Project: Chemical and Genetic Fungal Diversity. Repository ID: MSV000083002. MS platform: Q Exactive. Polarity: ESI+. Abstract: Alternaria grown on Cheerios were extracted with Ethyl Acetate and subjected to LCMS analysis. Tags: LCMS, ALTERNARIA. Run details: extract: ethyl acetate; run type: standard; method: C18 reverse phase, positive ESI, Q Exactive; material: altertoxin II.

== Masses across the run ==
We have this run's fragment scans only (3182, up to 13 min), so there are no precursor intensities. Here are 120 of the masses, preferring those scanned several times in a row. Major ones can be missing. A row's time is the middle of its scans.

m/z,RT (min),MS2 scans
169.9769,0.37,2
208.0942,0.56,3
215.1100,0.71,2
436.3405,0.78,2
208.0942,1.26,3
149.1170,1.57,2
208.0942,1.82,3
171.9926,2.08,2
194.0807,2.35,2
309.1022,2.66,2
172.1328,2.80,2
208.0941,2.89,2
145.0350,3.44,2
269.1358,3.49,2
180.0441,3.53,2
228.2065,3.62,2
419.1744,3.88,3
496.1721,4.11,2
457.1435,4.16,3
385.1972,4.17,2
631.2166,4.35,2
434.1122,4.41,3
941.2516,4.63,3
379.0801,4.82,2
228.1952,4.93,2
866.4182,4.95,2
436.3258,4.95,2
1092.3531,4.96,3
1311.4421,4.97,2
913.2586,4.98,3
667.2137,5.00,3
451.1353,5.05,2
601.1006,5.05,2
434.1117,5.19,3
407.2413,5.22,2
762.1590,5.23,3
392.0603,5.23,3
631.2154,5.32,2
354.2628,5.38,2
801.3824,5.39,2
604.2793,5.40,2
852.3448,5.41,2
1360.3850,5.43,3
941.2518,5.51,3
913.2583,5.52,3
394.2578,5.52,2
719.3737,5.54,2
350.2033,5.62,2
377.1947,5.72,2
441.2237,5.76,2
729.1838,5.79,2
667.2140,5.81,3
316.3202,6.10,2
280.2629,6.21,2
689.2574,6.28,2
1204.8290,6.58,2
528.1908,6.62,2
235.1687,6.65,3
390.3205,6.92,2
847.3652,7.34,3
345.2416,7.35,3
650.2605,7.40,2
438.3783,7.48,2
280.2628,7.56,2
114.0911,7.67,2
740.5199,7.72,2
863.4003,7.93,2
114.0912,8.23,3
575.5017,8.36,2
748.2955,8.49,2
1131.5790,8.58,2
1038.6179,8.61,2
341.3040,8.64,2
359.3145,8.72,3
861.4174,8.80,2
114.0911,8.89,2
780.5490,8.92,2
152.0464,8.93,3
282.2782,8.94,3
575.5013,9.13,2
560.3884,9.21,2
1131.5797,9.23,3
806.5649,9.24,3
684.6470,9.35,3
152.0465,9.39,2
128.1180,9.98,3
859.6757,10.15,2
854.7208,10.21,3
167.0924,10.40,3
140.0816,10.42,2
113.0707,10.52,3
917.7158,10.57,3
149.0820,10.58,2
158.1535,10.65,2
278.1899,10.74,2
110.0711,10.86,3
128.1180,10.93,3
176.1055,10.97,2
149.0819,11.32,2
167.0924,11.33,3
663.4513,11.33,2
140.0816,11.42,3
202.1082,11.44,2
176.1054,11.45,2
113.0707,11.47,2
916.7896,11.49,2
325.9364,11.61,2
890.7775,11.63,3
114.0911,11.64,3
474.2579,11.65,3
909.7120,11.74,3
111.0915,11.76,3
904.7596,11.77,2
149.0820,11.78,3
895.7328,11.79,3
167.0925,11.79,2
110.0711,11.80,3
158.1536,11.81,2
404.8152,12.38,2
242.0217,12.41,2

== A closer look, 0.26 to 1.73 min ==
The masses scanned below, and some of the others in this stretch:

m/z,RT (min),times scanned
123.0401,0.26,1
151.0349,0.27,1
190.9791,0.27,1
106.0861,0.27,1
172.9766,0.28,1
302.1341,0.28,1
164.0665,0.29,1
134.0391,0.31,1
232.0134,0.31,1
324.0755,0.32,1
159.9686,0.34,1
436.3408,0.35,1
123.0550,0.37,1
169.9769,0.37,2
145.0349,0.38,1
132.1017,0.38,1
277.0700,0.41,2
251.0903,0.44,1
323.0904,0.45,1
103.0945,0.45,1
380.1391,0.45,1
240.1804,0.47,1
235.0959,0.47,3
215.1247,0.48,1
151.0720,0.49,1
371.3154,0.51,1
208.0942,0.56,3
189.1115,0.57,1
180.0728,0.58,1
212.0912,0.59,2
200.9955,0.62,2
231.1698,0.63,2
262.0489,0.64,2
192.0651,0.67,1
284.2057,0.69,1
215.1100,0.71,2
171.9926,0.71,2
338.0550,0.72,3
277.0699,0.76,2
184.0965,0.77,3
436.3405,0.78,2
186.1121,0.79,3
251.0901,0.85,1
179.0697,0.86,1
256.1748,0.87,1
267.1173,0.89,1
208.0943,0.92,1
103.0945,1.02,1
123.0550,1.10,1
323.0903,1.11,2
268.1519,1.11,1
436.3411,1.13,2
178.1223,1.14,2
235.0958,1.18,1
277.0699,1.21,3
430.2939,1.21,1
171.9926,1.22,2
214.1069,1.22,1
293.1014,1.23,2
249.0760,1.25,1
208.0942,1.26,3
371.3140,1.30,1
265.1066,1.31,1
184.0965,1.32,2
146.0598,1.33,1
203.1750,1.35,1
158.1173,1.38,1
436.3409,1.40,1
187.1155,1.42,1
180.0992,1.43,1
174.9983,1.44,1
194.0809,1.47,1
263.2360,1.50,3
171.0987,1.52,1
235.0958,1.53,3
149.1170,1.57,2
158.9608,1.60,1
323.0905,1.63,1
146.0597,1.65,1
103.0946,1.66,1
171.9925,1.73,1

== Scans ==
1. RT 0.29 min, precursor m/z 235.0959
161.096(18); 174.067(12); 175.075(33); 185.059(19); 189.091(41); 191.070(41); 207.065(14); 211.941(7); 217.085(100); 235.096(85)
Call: C13H15O4+; most likely C13H14O4 as [M+H]+. No structure assigned.
Peak formulas, by exact mass: 235.096 = C13H15O4+ precursor | 217.085 = C13H13O3+ (loss of H2O) | 207.065 = C11H11O4+ (loss of C2H4) | 191.070 = C11H11O3+ (loss of C2H4O) | 189.091 = C12H13O2+ (loss of CH2O2) | 185.059 = C12H9O2+ | 175.075 = C11H11O2+ (loss of C2H4O2) | 174.067 = C11H10O2+• | 161.096 = C11H13O+ (loss of C2H2O3)

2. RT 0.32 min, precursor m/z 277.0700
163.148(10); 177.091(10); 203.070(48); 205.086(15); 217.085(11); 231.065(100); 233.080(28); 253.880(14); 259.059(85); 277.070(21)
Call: C14H13O6+; most likely C14H12O6 as [M+H]+. No structure assigned.
Peak formulas, by exact mass: 277.070 = C14H13O6+ precursor | 259.059 = C14H11O5+ (loss of H2O) | 233.080 = C13H13O4+ (loss of CO2) | 231.065 = C13H11O4+ (loss of CH2O2) | 205.086 = C12H13O3+ (loss of C2O3) | 203.070 = C12H11O3+ (loss of C2H2O3) | 177.091 = C11H13O2+ (loss of C3O4)

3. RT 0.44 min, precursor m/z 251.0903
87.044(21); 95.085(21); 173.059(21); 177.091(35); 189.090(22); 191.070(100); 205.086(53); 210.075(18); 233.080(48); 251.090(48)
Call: Composition C13H15O5+; not identified further.
Peak formulas, by exact mass: 251.090 = C13H15O5+ precursor | 233.080 = C13H13O4+ (loss of H2O) | 205.086 = C12H13O3+ (loss of CH2O2) | 191.070 = C11H11O3+ (loss of C2H4O2) | 189.090 = C12H13O2+ (loss of CH2O3) | 177.091 = C11H13O2+ (loss of C2H2O3) | 173.059 = C11H9O2+ (loss of C2H6O3) | 95.085 = C7H11+ | 87.044 = C4H7O2+

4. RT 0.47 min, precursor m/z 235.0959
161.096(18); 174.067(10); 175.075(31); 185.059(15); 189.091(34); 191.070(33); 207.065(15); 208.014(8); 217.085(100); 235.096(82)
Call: C13H15O4+; most likely C13H14O4 as [M+H]+. No structure assigned.
Peak formulas, by exact mass: 235.096 = C13H15O4+ precursor | 217.085 = C13H13O3+ (loss of H2O) | 207.065 = C11H11O4+ (loss of C2H4) | 191.070 = C11H11O3+ (loss of C2H4O) | 189.091 = C12H13O2+ (loss of CH2O2) | 185.059 = C12H9O2+ | 175.075 = C11H11O2+ (loss of C2H4O2) | 161.096 = C11H13O+ (loss of C2H2O3)

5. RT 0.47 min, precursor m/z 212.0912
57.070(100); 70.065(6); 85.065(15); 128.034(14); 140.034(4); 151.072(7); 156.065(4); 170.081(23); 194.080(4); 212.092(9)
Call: Composition C10H14NO4+; not identified further.
Peak formulas, by exact mass: 212.092 = C10H14NO4+ precursor | 194.080 = C10H12NO3+ (loss of H2O) | 170.081 = C8H12NO3+ (loss of C2H2O) | 156.065 = C7H10NO3+ (loss of C3H4O) | 128.034 = C5H6NO3+ (loss of C5H8O) | 85.065 = C5H9O+ | 70.065 = C4H8N+ | 57.070 = C4H9+

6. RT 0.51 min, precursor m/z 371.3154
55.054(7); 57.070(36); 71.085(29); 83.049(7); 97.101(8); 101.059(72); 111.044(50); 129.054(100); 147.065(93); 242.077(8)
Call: [M+H]+ of C22H42O4. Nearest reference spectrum Di(2-ethylhexyl) adipate, CCCCC(CC)COC(=O)CCCCC(=O)OCC(CC)CCCC; the fit is partial, so an isomer is as likely.
Peak formulas, by exact mass: 147.065 = C6H11O4+ | 129.054 = C6H9O3+ | 111.044 = C6H7O2+ | 101.059 = C5H9O2+ | 83.049 = C5H7O+ | 71.085 = C5H11+ | 57.070 = C4H9+ | 55.054 = C4H7+

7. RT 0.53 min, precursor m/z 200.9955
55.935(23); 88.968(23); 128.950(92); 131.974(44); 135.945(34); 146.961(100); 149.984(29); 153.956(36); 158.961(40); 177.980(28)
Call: Reads as inorganic or metal-containing ion.

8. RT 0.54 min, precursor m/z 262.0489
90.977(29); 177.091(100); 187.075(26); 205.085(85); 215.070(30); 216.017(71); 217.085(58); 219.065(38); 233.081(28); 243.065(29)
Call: Likely calcium adduct ion: CaC7H15N4O2Cl+.

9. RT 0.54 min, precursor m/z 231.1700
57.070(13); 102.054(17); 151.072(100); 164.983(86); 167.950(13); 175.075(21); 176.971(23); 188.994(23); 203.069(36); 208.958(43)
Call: Composition C11H23N2O3+; not identified further. A better scan would help confirm this. Much of the strong signal is not assigned to this ion.

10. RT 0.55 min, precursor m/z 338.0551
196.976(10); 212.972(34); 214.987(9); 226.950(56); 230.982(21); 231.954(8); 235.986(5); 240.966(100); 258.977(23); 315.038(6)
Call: Reads as inorganic or metal-containing ion.

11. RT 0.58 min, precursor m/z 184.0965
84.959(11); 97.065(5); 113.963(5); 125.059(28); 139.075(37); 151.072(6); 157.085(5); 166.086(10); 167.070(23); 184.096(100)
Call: C9H14NO3+; most likely C9H13NO3 as [M+H]+. No structure assigned.
Chance of each structure for C9H13NO3 [M+H]+: 3-Aipta, CC(=O)C1=C(O)C(C(C)C)NC1=O 0.19 | other 0.81
Peak formulas, by exact mass: 184.096 = C9H14NO3+ precursor | 167.070 = C9H11O3+ (loss of NH3) | 166.086 = C9H12NO2+ (loss of H2O) | 157.085 = C8H13O3+ (loss of HCN) | 139.075 = C8H11O2+ (loss of CH3NO) | 125.059 = C7H9O2+ (loss of C2H5NO) | 97.065 = C6H9O+ (loss of C3H5NO2)

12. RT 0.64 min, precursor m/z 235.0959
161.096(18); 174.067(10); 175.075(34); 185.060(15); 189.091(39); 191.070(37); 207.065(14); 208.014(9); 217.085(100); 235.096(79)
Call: C13H15O4+; most likely C13H14O4 as [M+H]+. No structure assigned.
Peak formulas, by exact mass: 235.096 = C13H15O4+ precursor | 217.085 = C13H13O3+ (loss of H2O) | 207.065 = C11H11O4+ (loss of C2H4) | 191.070 = C11H11O3+ (loss of C2H4O) | 189.091 = C12H13O2+ (loss of CH2O2) | 185.060 = C12H9O2+ | 175.075 = C11H11O2+ (loss of C2H4O2) | 174.067 = C11H10O2+• | 161.096 = C11H13O+ (loss of C2H2O3)

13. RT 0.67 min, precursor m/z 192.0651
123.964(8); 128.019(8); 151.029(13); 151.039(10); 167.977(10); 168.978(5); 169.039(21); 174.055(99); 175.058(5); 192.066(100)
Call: Composition C10H10NO3+; not identified further.
Peak formulas, by exact mass: 192.066 = C10H10NO3+ precursor | 174.055 = C10H8NO2+ (loss of H2O) | 151.039 = C8H7O3+ (loss of C2H3N)

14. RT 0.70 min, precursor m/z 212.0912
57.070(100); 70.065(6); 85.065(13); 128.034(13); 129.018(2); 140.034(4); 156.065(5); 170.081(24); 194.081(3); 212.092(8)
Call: Composition C10H14NO4+; not identified further.
Peak formulas, by exact mass: 212.092 = C10H14NO4+ precursor | 170.081 = C8H12NO3+ (loss of C2H2O) | 156.065 = C7H10NO3+ (loss of C3H4O) | 140.034 = C6H6NO3+ (loss of C4H8O) | 128.034 = C5H6NO3+ (loss of C5H8O) | 85.065 = C5H9O+ | 70.065 = C4H8N+ | 57.070 = C4H9+

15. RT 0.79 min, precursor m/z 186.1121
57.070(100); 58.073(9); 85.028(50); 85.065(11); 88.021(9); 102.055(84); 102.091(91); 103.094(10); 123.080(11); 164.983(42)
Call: Composition C9H16NO3+; not identified further.
Peak formulas, by exact mass: 123.080 = C8H11O+ (loss of CH5NO2) | 102.091 = C5H12NO+ (loss of C4H4O2) | 102.055 = C4H8NO2+ (loss of C5H8O) | 85.065 = C5H9O+ | 85.028 = C4H5O2+ | 57.070 = C4H9+

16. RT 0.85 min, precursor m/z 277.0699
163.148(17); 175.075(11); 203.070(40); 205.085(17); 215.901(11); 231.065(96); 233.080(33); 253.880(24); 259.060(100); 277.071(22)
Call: C14H13O6+; most likely C14H12O6 as [M+H]+. No structure assigned.
Peak formulas, by exact mass: 277.071 = C14H13O6+ precursor | 259.060 = C14H11O5+ (loss of H2O) | 233.080 = C13H13O4+ (loss of CO2) | 231.065 = C13H11O4+ (loss of CH2O2) | 205.085 = C12H13O3+ (loss of C2O3) | 203.070 = C12H11O3+ (loss of C2H2O3) | 175.075 = C11H11O2+

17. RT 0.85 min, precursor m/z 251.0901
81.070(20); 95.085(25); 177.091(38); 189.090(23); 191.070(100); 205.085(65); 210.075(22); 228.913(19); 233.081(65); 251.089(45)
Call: Composition C13H15O5+; not identified further.
Chance of each structure for C13H14O5 [M+H]+: Citrinin, CC1=C2C(=COC(C)C2C)C(O)=C(C(=O)O)C1=O 0.10 | other 0.90
Peak formulas, by exact mass: 251.089 = C13H15O5+ precursor | 233.081 = C13H13O4+ (loss of H2O) | 205.085 = C12H13O3+ (loss of CH2O2) | 191.070 = C11H11O3+ (loss of C2H4O2) | 189.090 = C12H13O2+ (loss of CH2O3) | 177.091 = C11H13O2+ (loss of C2H2O3) | 95.085 = C7H11+ | 81.070 = C6H9+

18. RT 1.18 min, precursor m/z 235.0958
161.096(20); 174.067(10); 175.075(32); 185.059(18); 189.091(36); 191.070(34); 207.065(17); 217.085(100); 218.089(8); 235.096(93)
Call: C13H15O4+; most likely C13H14O4 as [M+H]+. No structure assigned.
Peak formulas, by exact mass: 235.096 = C13H15O4+ precursor | 217.085 = C13H13O3+ (loss of H2O) | 207.065 = C11H11O4+ (loss of C2H4) | 191.070 = C11H11O3+ (loss of C2H4O) | 189.091 = C12H13O2+ (loss of CH2O2) | 185.059 = C12H9O2+ | 175.075 = C11H11O2+ (loss of C2H4O2) | 174.067 = C11H10O2+• | 161.096 = C11H13O+ (loss of C2H2O3)

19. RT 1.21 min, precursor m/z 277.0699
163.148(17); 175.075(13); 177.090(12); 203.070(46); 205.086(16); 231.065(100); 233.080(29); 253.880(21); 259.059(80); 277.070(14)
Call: C14H13O6+; most likely C14H12O6 as [M+H]+. No structure assigned.
Peak formulas, by exact mass: 277.070 = C14H13O6+ precursor | 259.059 = C14H11O5+ (loss of H2O) | 233.080 = C13H13O4+ (loss of CO2) | 231.065 = C13H11O4+ (loss of CH2O2) | 205.086 = C12H13O3+ (loss of C2O3) | 203.070 = C12H11O3+ (loss of C2H2O3) | 177.090 = C11H13O2+ (loss of C3O4) | 175.075 = C11H11O2+

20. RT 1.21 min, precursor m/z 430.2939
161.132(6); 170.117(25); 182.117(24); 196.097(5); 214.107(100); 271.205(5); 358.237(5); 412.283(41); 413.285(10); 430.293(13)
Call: Level 3: C26H39NO4 | [M+H]+ | CCC(C)c1c(O)c(C(=O)C2C3C(C)CC(C)CC3C=CC2C2(C)OC2C)c(O)n1C or isomer.
Peak formulas, by exact mass: 430.293 = C26H40NO4+ precursor | 412.283 = C26H38NO3+ (loss of H2O) | 358.237 = C22H32NO3+ (loss of C4H8O) | 214.107 = C10H16NO4+ | 196.097 = C10H14NO3+ | 182.117 = C10H16NO2+ | 170.117 = C9H16NO2+ | 161.132 = C12H17+

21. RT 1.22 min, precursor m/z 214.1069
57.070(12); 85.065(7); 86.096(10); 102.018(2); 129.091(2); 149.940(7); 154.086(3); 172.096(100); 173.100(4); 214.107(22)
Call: Composition C10H16NO4+; not identified further.
Peak formulas, by exact mass: 214.107 = C10H16NO4+ precursor | 172.096 = C8H14NO3+ (loss of C2H2O) | 86.096 = C5H12N+ | 85.065 = C5H9O+ | 57.070 = C4H9+

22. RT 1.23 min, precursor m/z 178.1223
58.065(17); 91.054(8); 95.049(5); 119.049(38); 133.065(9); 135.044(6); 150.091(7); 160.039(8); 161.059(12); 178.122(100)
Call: Composition C11H16NO+; not identified further.
Chance of each structure for C11H16NO [M]+: (2-formylphenyl)methyl-trimethylazanium, C[N+](C)(C)Cc1ccccc1C=O 0.25 | trimethyl(phenacyl)azanium, C[N+](C)(C)CC(=O)c1ccccc1 0.04 | (3-formylphenyl)methyl-trimethylazanium, C[N+](C)(C)Cc1cccc(C=O)c1 0.03 | other 0.68
Peak formulas, by exact mass: 178.122 = C11H16NO+ precursor | 150.091 = C9H12NO+ (loss of C2H4) | 133.065 = C9H9O+ (loss of C2H7N) | 119.049 = C8H7O+ (loss of C3H9N) | 95.049 = C6H7O+ (loss of C5H9N) | 91.054 = C7H7+ (loss of C4H9NO) | 58.065 = C3H8N+

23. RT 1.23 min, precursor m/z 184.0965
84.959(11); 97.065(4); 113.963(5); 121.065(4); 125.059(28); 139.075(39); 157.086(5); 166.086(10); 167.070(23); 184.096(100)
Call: C9H14NO3+; most likely C9H13NO3 as [M+H]+. No structure assigned.
Chance of each structure for C9H13NO3 [M+H]+: 3-Aipta, CC(=O)C1=C(O)C(C(C)C)NC1=O 0.19 | other 0.81
Peak formulas, by exact mass: 184.096 = C9H14NO3+ precursor | 167.070 = C9H11O3+ (loss of NH3) | 166.086 = C9H12NO2+ (loss of H2O) | 157.086 = C8H13O3+ (loss of HCN) | 139.075 = C8H11O2+ (loss of CH3NO) | 125.059 = C7H9O2+ (loss of C2H5NO) | 121.065 = C8H9O+ (loss of CH5NO2) | 97.065 = C6H9O+ (loss of C3H5NO2)

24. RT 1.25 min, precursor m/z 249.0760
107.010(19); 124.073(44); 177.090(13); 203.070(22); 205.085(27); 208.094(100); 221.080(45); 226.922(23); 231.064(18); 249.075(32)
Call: Best ion formula, uncertain: C13H13O5+. A better scan would help confirm this. Much of the strong signal is not assigned to this ion.

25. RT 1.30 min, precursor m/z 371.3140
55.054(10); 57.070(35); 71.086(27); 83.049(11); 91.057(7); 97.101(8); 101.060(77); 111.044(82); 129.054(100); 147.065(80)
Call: Level 2: Di(2-ethylhexyl) adipate | C22H42O4 | [M+H]+ | CCCCC(CC)COC(=O)CCCCC(=O)OCC(CC)CCCC Regioisomers cannot be ruled out by MS2.
Peak formulas, by exact mass: 147.065 = C6H11O4+ | 129.054 = C6H9O3+ | 111.044 = C6H7O2+ | 101.060 = C5H9O2+ | 83.049 = C5H7O+ | 71.086 = C5H11+ | 57.070 = C4H9+ from *CCCC | 55.054 = C4H7+

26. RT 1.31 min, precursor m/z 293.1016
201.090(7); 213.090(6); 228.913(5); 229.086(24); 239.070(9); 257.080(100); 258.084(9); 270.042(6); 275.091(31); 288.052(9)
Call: Level 3: C15H16O6 | [M+H]+ | Altenuene or isomer | COc1cc(O)c2c(c1)C1=CC(O)C(O)CC1(C)OC2=O.
Peak formulas, by exact mass: 275.091 = C15H15O5+ (loss of H2O) | 257.080 = C15H13O4+ (loss of 2 H2O) | 239.070 = C15H11O3+ (loss of 3 H2O) | 229.086 = C14H13O3+ (loss of CH2O2 + H2O) | 213.090 = C14H13O2+ (loss of CH4O4) | 201.090 = C13H13O2+ (loss of C2H4O4)

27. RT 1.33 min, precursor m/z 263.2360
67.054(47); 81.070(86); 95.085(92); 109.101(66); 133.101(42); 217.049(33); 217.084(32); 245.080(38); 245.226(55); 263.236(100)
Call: Composition C18H31O+; not identified further.
Peak formulas, by exact mass: 263.236 = C18H31O+ precursor | 245.226 = C18H29+ (loss of H2O) | 133.101 = C10H13+ | 109.101 = C8H13+ | 95.085 = C7H11+ | 81.070 = C6H9+ | 67.054 = C5H7+

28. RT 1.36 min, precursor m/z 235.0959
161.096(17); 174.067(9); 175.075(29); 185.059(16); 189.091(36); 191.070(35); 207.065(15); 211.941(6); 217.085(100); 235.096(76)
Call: C13H15O4+; most likely C13H14O4 as [M+H]+. No structure assigned.
Peak formulas, by exact mass: 235.096 = C13H15O4+ precursor | 217.085 = C13H13O3+ (loss of H2O) | 207.065 = C11H11O4+ (loss of C2H4) | 191.070 = C11H11O3+ (loss of C2H4O) | 189.091 = C12H13O2+ (loss of CH2O2) | 185.059 = C12H9O2+ | 175.075 = C11H11O2+ (loss of C2H4O2) | 161.096 = C11H13O+ (loss of C2H2O3)

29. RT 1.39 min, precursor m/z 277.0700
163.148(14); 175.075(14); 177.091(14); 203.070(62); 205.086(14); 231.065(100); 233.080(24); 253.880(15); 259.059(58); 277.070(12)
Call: C14H13O6+; most likely C14H12O6 as [M+H]+. No structure assigned.
Peak formulas, by exact mass: 277.070 = C14H13O6+ precursor | 259.059 = C14H11O5+ (loss of H2O) | 233.080 = C13H13O4+ (loss of CO2) | 231.065 = C13H11O4+ (loss of CH2O2) | 205.086 = C12H13O3+ (loss of C2O3) | 203.070 = C12H11O3+ (loss of C2H2O3) | 177.091 = C11H13O2+ (loss of C3O4) | 175.075 = C11H11O2+

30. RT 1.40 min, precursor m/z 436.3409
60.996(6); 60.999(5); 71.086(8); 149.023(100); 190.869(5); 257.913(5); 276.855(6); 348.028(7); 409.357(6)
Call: Composition C26H46NO4+; not identified further.
Chance of each structure for C26H42O4 [M+NH4]+: Dinonyl phthalate, CCCCCCCCCOC(=O)c1ccccc1C(=O)OCCCCCCCCC 0.12 | 2-(5-ethylhexadecan-6-yloxycarbonyl)benzoic acid, CCCCCCCCCCC(OC(=O)c1ccccc1C(=O)O)C(CC)CCCC 0.04 | Octyl decyl phthalate, CCCCCCCCCCOC(=O)c1ccccc1C(=O)OCCCCCCCC 0.04 | 2-(6-ethylhexadecan-7-yloxycarbonyl)benzoic acid, CCCCCCCCCC(OC(=O)c1ccccc1C(=O)O)C(CC)CCCCC 0.04 | 2-(3,15-dimethylhexadecan-4-yloxycarbonyl)benzoic acid, CCC(C)C(CCCCCCCCCCC(C)C)OC(=O)c1ccccc1C(=O)O 0.03 | other 0.73
Peak formulas, by exact mass: 149.023 = C8H5O3+ | 71.086 = C5H11+

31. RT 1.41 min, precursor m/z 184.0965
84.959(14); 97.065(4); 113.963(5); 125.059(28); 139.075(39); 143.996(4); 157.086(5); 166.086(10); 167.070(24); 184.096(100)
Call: C9H14NO3+; most likely C9H13NO3 as [M+H]+. No structure assigned.
Chance of each structure for C9H13NO3 [M+H]+: 3-Aipta, CC(=O)C1=C(O)C(C(C)C)NC1=O 0.19 | other 0.81
Peak formulas, by exact mass: 184.096 = C9H14NO3+ precursor | 167.070 = C9H11O3+ (loss of NH3) | 166.086 = C9H12NO2+ (loss of H2O) | 157.086 = C8H13O3+ (loss of HCN) | 139.075 = C8H11O2+ (loss of CH3NO) | 125.059 = C7H9O2+ (loss of C2H5NO) | 97.065 = C6H9O+ (loss of C3H5NO2)

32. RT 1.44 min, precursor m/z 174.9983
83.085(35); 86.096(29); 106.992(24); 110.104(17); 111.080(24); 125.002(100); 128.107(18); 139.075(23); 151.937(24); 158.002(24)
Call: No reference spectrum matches. No confident formula.

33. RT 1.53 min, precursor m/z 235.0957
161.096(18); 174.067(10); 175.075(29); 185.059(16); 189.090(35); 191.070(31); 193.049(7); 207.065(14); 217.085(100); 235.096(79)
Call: C13H15O4+; most likely C13H14O4 as [M+H]+. No structure assigned.
Peak formulas, by exact mass: 235.096 = C13H15O4+ precursor | 217.085 = C13H13O3+ (loss of H2O) | 207.065 = C11H11O4+ (loss of C2H4) | 193.049 = C10H9O4+ (loss of C3H6) | 191.070 = C11H11O3+ (loss of C2H4O) | 189.090 = C12H13O2+ (loss of CH2O2) | 185.059 = C12H9O2+ | 175.075 = C11H11O2+ (loss of C2H4O2) | 174.067 = C11H10O2+• | 161.096 = C11H13O+ (loss of C2H2O3)

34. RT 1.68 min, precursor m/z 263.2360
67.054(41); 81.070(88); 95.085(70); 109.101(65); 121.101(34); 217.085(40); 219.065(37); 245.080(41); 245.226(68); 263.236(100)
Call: Composition C18H31O+; not identified further.
Peak formulas, by exact mass: 263.236 = C18H31O+ precursor | 245.226 = C18H29+ (loss of H2O) | 121.101 = C9H13+ | 109.101 = C8H13+ | 95.085 = C7H11+ | 81.070 = C6H9+ | 67.054 = C5H7+

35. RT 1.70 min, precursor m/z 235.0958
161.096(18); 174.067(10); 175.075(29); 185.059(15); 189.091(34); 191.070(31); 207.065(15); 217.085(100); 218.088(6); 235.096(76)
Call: C13H15O4+; most likely C13H14O4 as [M+H]+. No structure assigned.
Peak formulas, by exact mass: 235.096 = C13H15O4+ precursor | 217.085 = C13H13O3+ (loss of H2O) | 207.065 = C11H11O4+ (loss of C2H4) | 191.070 = C11H11O3+ (loss of C2H4O) | 189.091 = C12H13O2+ (loss of CH2O2) | 185.059 = C12H9O2+ | 175.075 = C11H11O2+ (loss of C2H4O2) | 161.096 = C11H13O+ (loss of C2H2O3)

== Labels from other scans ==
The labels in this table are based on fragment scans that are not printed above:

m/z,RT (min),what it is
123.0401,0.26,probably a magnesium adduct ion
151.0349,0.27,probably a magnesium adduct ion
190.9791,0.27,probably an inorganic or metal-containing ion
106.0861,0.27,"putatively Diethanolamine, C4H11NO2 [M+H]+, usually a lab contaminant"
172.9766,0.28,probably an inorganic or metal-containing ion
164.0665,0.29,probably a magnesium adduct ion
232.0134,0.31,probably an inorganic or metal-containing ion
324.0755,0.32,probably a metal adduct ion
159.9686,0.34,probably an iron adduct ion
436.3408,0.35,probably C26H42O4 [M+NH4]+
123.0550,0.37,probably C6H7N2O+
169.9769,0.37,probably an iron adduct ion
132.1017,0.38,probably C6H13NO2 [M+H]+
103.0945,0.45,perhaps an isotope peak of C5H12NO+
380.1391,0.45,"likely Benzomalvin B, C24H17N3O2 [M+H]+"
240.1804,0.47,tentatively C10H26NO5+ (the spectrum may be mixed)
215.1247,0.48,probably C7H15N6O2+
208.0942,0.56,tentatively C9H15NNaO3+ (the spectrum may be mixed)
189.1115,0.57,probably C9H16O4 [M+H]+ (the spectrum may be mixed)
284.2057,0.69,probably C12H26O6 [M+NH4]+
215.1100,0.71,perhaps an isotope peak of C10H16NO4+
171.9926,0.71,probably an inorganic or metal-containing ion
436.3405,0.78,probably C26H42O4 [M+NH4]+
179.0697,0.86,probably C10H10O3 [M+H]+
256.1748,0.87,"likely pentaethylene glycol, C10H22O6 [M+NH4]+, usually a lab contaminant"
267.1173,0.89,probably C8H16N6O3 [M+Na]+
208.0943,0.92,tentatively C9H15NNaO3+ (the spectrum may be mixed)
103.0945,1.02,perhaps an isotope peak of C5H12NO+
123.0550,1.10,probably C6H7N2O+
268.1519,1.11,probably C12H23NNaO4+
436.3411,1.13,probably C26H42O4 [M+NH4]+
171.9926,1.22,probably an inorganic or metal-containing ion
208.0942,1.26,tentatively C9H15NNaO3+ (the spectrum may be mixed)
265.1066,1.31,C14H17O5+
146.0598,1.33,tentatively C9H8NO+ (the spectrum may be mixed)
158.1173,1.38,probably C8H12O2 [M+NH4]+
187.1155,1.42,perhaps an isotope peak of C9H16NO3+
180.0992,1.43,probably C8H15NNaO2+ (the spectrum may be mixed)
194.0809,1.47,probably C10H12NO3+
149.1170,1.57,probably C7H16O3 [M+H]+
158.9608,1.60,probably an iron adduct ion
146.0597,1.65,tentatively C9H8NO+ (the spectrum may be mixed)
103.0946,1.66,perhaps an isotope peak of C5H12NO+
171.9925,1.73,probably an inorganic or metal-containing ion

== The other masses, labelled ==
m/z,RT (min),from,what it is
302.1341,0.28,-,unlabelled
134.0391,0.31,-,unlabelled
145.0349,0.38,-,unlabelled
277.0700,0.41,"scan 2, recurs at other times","probably C14H12O6 [M+H]+ (perhaps background, or a peak's tail)"
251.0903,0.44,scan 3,C13H15O5+
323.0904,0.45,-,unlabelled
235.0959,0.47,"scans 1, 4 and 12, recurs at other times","probably C13H14O4 [M+H]+ (perhaps background, or a peak's tail)"
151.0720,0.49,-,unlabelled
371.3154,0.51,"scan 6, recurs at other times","tentatively Di(2-ethylhexyl) adipate or an isomer, C22H42O4 [M+H]+, usually a lab contaminant (perhaps background, or a peak's tail)"
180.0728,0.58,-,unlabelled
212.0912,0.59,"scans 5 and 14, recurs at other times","C10H14NO4+ (perhaps background, or a peak's tail)"
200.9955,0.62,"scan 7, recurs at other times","probably an inorganic or metal-containing ion (perhaps background, or a peak's tail)"
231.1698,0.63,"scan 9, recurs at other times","probably C11H23N2O3+ (the spectrum may be mixed) (perhaps background, or a peak's tail)"
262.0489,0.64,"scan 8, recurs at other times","probably a calcium adduct ion (perhaps background, or a peak's tail)"
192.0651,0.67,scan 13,C10H10NO3+
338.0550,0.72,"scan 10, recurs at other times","probably an inorganic or metal-containing ion (perhaps background, or a peak's tail)"
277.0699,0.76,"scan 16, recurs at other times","probably C14H12O6 [M+H]+ (perhaps background, or a peak's tail)"
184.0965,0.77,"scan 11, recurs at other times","probably C9H13NO3 [M+H]+ (perhaps background, or a peak's tail)"
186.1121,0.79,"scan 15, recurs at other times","C9H16NO3+ (perhaps background, or a peak's tail)"
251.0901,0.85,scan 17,C13H15O5+
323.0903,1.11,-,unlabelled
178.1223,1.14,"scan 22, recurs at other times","C11H16NO+ (perhaps background, or a peak's tail)"
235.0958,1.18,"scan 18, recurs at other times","probably C13H14O4 [M+H]+ (perhaps background, or a peak's tail)"
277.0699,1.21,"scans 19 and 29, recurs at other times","probably C14H12O6 [M+H]+ (perhaps background, or a peak's tail)"
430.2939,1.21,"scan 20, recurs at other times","tentatively CCC(C)c1c(O)c(C(=O)C2C3C(C)CC(C)CC3C=CC2C2(C)OC2C)c(O)n1C or an isomer, C26H39NO4 [M+H]+ (perhaps background, or a peak's tail)"
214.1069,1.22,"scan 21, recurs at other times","C10H16NO4+ (perhaps background, or a peak's tail)"
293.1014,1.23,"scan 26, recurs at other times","tentatively Altenuene or an isomer, C15H16O6 [M+H]+ (perhaps background, or a peak's tail)"
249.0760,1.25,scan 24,tentatively C13H13O5+ (the spectrum may be mixed)
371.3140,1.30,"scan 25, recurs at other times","putatively Di(2-ethylhexyl) adipate, C22H42O4 [M+H]+, usually a lab contaminant (perhaps background, or a peak's tail)"
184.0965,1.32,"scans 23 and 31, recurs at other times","probably C9H13NO3 [M+H]+ (perhaps background, or a peak's tail)"
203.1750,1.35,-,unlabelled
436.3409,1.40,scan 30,C26H46NO4+
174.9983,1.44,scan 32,unlabelled
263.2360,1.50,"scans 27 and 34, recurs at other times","C18H31O+ (perhaps background, or a peak's tail)"
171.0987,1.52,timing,probably [M+Na]+ of the molecule that gives 149.1170 (C7H16O3)
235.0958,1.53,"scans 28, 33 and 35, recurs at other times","probably C13H14O4 [M+H]+ (perhaps background, or a peak's tail)"
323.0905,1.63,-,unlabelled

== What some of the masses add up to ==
- At 1.57 min, 2 masses probably come from one molecule, C7H16O3: 149.1170 [M+H]+ and 171.0987 [M+Na]+.